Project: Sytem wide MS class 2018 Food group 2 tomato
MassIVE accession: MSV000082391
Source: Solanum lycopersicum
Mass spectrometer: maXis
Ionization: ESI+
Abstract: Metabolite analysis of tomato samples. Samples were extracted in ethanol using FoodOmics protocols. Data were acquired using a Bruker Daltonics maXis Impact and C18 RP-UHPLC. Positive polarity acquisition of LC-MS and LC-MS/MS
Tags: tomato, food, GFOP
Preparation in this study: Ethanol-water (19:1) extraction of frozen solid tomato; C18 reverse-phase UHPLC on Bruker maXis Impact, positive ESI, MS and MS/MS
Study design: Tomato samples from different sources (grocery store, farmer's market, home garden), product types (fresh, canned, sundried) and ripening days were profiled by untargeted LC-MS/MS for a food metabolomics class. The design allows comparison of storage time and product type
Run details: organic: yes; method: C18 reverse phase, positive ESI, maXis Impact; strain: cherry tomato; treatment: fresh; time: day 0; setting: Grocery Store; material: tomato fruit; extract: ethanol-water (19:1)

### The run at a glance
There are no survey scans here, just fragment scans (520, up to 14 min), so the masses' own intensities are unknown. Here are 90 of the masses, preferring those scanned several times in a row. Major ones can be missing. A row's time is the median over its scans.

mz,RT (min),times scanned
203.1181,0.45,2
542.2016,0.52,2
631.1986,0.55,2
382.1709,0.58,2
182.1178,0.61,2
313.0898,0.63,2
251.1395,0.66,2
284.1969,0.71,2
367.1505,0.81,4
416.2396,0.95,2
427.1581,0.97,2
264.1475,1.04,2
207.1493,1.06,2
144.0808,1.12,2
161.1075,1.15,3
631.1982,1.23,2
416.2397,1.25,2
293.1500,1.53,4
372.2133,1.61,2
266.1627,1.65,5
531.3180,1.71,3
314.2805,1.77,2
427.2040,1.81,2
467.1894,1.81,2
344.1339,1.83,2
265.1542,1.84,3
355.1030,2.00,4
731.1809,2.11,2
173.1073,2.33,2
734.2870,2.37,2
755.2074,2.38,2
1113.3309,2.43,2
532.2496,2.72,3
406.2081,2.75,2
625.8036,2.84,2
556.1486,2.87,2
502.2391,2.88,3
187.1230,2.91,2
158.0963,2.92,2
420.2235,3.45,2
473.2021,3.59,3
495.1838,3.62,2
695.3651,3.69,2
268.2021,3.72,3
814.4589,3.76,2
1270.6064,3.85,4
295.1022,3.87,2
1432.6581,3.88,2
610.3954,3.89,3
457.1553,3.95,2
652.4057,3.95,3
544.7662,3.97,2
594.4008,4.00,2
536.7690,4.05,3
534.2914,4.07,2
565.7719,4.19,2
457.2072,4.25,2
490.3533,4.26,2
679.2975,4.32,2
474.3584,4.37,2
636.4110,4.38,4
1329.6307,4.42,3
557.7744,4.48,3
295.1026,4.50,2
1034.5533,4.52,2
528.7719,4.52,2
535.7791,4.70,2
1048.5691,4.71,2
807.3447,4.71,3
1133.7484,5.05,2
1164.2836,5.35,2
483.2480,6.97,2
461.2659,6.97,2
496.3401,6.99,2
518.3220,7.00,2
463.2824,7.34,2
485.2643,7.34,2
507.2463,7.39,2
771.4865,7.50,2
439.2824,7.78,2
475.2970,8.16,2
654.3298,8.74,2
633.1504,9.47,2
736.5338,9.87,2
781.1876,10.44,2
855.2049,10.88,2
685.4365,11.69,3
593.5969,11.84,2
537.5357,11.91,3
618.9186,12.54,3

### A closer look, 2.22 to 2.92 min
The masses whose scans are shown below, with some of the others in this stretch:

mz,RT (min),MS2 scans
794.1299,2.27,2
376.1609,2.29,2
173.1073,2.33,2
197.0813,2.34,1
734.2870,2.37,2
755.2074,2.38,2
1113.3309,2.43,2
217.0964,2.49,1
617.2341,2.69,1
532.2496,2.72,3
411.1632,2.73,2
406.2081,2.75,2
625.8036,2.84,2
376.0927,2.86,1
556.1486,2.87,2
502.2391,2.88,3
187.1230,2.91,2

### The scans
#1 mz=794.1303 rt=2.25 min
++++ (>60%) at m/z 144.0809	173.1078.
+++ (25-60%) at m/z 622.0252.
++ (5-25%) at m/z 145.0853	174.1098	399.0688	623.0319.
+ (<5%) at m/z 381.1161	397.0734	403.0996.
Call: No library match. No confident formula. By mass alone: 173.1078 C11H13N2+, 144.0809 C10H10N+.

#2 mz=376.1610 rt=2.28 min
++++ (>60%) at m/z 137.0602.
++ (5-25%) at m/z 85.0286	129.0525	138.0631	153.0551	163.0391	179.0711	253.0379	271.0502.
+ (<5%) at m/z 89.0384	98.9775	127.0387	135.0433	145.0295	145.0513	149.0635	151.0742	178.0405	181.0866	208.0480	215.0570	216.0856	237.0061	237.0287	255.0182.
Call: C16H26NO9+; most likely C16H22O9 as [M+NH4]+. No structure assigned. Estimated probability 0.96.
Peaks: m/z 85.0286 C4H5O2+ | m/z 135.0433 C8H7O2+ | m/z 137.0602 C8H9O2+ | m/z 153.0551 C8H9O3+ | m/z 163.0391 C9H7O3+ | m/z 179.0711 C10H11O3+

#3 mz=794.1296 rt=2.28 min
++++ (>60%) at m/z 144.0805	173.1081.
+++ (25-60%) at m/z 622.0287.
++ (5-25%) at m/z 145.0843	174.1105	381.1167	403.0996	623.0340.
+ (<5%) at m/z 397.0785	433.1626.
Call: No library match. No confident formula. By mass alone: 173.1081 C11H13N2+, 144.0805 C10H10N+.

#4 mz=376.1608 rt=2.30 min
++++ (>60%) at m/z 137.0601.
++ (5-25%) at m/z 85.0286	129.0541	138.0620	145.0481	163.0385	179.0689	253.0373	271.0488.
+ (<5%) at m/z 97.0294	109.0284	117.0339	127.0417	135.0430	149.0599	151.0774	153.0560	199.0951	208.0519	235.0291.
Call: C16H26NO9+; most likely C16H22O9 as [M+NH4]+. No structure assigned. Estimated probability 0.98.
Peaks: m/z 85.0286 C4H5O2+ | m/z 97.0294 C5H5O2+ | m/z 129.0541 C6H9O3+ | m/z 137.0601 C8H9O2+ | m/z 163.0385 C9H7O3+

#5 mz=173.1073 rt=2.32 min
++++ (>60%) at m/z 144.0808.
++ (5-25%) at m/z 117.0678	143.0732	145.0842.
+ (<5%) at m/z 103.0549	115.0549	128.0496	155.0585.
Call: Ion formula C11H13N2+; adduct and structure open. Estimated probability 1.00. Class: Indoles and derivatives.
Peaks: m/z 143.0732 C10H9N+• | m/z 144.0808 C10H10N+ (CH3N lost)

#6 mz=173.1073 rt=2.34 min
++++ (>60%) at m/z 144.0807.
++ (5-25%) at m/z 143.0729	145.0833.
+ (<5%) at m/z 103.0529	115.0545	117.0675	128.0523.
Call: Ion formula C11H13N2+; adduct and structure open. Estimated probability 1.00. Class: Indoles and derivatives.
Peaks: m/z 115.0545 C9H7+ (C2H6N2 lost) | m/z 143.0729 C10H9N+• | m/z 144.0807 C10H10N+ (CH3N lost)

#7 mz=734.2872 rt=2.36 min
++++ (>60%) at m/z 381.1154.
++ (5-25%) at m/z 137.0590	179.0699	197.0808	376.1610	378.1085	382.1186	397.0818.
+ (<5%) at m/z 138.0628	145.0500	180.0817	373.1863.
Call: C32H48NO18+; most likely C16H22O9 as [2M+NH4]+. No structure assigned. This ion alone may not settle the call. Estimated probability 0.92.
Peaks: m/z 137.0590 C8H9O2+ | m/z 179.0699 C10H11O3+ | m/z 197.0808 C10H13O4+ | m/z 376.1610 C16H26NO9+ | m/z 381.1154 C28H15NO+• | m/z 397.0818 C10H21O16+

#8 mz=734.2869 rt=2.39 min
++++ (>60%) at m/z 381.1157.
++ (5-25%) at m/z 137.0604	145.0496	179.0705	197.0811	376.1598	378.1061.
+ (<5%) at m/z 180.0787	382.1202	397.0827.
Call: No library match. No confident formula. By mass alone: 145.0496 C6H9O4+, 137.0604 C8H9O2+.

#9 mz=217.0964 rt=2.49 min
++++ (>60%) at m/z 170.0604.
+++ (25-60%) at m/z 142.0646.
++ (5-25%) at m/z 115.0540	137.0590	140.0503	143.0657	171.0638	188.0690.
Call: C12H13N2O2+; most likely C12H12N2O2 as [M+H]+. No structure assigned. Estimated probability 0.93.
Peaks: m/z 115.0540 C9H7+ | m/z 137.0590 C8H9O2+ (C4H4N2 lost) | m/z 140.0503 C10H6N+ (C2H7NO2 lost) | m/z 142.0646 C10H8N+ (C2H5NO2 lost) | m/z 170.0604 C11H8NO+ (CH5NO lost)
Possible structures for C12H12N2O2 [M+H]+ (probability): 2,3,4,5-tetrahydro-1H-pyrido[4,3-b]indole-6-carboxylic acid, O=C(O)c1cccc2c3c([nH]c12)CCNC3, p=10% | not listed, p=90%

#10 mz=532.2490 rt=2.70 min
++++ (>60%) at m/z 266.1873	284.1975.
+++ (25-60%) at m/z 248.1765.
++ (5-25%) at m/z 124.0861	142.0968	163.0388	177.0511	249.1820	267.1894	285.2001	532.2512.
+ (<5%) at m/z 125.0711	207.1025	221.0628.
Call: Best ion formula, uncertain: C23H38N3O11+. Estimated probability 0.60.
Peaks: m/z 124.0861 C6H10N3+ | m/z 125.0711 C6H9N2O+ | m/z 142.0968 C6H12N3O+ | m/z 163.0388 C9H7O3+ | m/z 177.0511 C5H9N2O5+ | m/z 207.1025 C12H15O3+ | m/z 248.1765 C14H22N3O+ | m/z 266.1873 C14H24N3O2+ | m/z 284.1975 C14H26N3O3+ | m/z 532.2512 C23H38N3O11+ (precursor)

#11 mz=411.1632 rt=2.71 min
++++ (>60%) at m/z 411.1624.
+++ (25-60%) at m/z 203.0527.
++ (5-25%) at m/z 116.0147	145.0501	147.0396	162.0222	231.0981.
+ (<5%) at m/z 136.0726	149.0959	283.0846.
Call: C18H28NaO9+; most likely C18H28O9 as [M+Na]+. No structure assigned. A better scan would help confirm this. Estimated probability 0.89.
Peaks: m/z 145.0501 C6H9O4+ | m/z 149.0959 C10H13O+ | m/z 203.0527 C6H12NaO6+ | m/z 411.1624 C18H28NaO9+ (precursor)

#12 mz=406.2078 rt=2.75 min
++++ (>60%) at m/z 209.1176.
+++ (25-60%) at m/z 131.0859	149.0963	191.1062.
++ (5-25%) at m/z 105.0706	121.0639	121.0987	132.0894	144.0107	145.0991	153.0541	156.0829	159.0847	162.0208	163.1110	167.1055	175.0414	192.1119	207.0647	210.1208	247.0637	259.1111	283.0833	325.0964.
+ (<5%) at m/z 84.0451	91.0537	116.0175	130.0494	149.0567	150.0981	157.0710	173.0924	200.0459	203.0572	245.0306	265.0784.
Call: Appears at about the same time as scan 11, and the two masses fit one molecule, C18H28O9, as [M+Na]+ there and [M+NH4]+ here. [M+NH4]+ of C18H28O9; a weak lead is 12:4+3O fatty acyl hexoside, O=C(O)CC1CCC(=O)C1CC=CCCOC1OC(CO)C(O)C(O)C1O or something close to it. Estimated probability 0.67. Class: Fatty Acyls.
Peaks: m/z 91.0537 C7H7+ | m/z 105.0706 C8H9+ | m/z 131.0859 C10H11+ | m/z 149.0963 C10H13O+ | m/z 153.0541 C8H9O3+ | m/z 163.1110 C11H15O+ | m/z 191.1062 C12H15O2+ | m/z 207.0647 C11H11O4+ | m/z 209.1176 C12H17O3+

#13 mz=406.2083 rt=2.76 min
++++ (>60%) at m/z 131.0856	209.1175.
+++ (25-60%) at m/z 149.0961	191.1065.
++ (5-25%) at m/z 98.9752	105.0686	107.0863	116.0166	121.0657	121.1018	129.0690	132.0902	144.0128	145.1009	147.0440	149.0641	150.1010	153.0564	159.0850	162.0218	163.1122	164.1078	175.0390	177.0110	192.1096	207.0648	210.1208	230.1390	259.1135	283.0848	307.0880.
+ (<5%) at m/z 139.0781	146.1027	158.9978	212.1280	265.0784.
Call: Appears at about the same time as scan 11, and together they fit one molecule, C18H28O9, as [M+Na]+ there and [M+NH4]+ here. [M+NH4]+ of C18H28O9; a weak lead is 12:4+3O fatty acyl hexoside, O=C(O)CC1CCC(=O)C1CC=CCCOC1OC(CO)C(O)C(O)C1O or something close to it. Estimated probability 0.68.
Peaks: m/z 107.0863 C8H11+ | m/z 121.0657 C8H9O+ | m/z 121.1018 C9H13+ | m/z 129.0690 C10H9+ | m/z 131.0856 C10H11+ | m/z 145.1009 C11H13+ | m/z 147.0440 C9H7O2+ | m/z 149.0961 C10H13O+ | m/z 163.1122 C11H15O+ | m/z 164.1078 C10H14NO+ | m/z 175.0390 C10H7O3+ | m/z 191.1065 C12H15O2+ | m/z 207.0648 C11H11O4+ | m/z 209.1175 C12H17O3+ | m/z 212.1280 C11H18NO3+ | m/z 230.1390 C11H20NO4+

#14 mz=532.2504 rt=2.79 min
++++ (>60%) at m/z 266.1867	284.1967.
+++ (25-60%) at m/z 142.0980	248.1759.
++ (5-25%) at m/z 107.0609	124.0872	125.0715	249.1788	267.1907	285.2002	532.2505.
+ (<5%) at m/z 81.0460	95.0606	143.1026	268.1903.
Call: Best ion formula, uncertain: C23H38N3O11+. Estimated probability 0.60.
Peaks: m/z 107.0609 C6H7N2+ | m/z 124.0872 C6H10N3+ | m/z 125.0715 C6H9N2O+ | m/z 142.0980 C6H12N3O+ | m/z 248.1759 C14H22N3O+ | m/z 266.1867 C14H24N3O2+ | m/z 284.1967 C14H26N3O3+ | m/z 532.2505 C23H38N3O11+ (precursor)

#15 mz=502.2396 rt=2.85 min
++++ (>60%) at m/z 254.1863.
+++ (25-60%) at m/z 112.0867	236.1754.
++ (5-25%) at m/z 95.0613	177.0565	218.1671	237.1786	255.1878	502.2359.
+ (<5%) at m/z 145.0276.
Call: Best ion formula, uncertain: C22H36N3O10+. Estimated probability 0.50.
Peaks: m/z 95.0613 C5H7N2+ | m/z 112.0867 C5H10N3+ | m/z 177.0565 C13H7N+• | m/z 236.1754 C13H22N3O+ | m/z 254.1863 C13H24N3O2+ | m/z 502.2359 C22H36N3O10+ (precursor)

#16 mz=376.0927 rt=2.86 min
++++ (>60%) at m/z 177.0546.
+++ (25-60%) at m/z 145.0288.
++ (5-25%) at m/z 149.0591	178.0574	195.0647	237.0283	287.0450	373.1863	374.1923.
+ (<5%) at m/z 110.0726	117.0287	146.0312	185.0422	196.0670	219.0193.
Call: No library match. No confident formula.

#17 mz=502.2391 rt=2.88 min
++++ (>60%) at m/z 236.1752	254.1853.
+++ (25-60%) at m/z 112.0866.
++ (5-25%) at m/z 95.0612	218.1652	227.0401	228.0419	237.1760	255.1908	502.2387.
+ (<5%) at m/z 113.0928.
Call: Best ion formula, uncertain: C22H36N3O10+. Estimated probability 0.50.
Peaks: m/z 95.0612 C5H7N2+ | m/z 112.0866 C5H10N3+ | m/z 218.1652 C13H20N3+ | m/z 227.0401 C6H11O9+ | m/z 236.1752 C13H22N3O+ | m/z 502.2387 C22H36N3O10+ (precursor)

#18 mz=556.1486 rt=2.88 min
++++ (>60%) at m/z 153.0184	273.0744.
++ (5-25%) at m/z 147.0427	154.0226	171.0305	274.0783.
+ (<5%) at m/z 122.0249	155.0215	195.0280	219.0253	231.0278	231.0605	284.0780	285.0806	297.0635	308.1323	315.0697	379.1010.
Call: Best ion formula, uncertain: C24H30NO12S+. Estimated probability 0.69.
Peaks: m/z 153.0184 C7H5O4+ | m/z 195.0280 C9H7O5+ | m/z 273.0744 C19H13S+

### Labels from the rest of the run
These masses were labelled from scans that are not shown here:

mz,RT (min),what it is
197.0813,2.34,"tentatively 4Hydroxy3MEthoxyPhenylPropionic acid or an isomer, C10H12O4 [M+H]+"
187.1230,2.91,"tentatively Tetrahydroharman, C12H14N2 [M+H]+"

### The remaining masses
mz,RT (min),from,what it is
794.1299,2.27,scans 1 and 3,unknown
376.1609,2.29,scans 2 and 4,probably C16H22O9 [M+NH4]+
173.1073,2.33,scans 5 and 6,C11H13N2+
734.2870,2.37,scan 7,probably C16H22O9 [2M+NH4]+
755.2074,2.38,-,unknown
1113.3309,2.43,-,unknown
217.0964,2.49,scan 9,probably C12H12N2O2 [M+H]+
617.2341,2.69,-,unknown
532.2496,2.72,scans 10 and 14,tentatively C23H38N3O11+
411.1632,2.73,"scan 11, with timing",probably [M+Na]+ of the molecule that gives 406.2081 (tentatively 12:4+3O fatty acyl hexoside or an isomer)
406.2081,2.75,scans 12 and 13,"tentatively 12:4+3O fatty acyl hexoside or an isomer, C18H28O9 [M+NH4]+"
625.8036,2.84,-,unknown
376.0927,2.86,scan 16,unknown
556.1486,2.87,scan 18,tentatively C24H30NO12S+
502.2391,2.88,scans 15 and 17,tentatively C22H36N3O10+

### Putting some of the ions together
- At 2.75 min, 2 masses probably come from one molecule, tentatively 12:4+3O fatty acyl hexoside or an isomer (C18H28O9): 406.2081 [M+NH4]+ and 411.1632 [M+Na]+.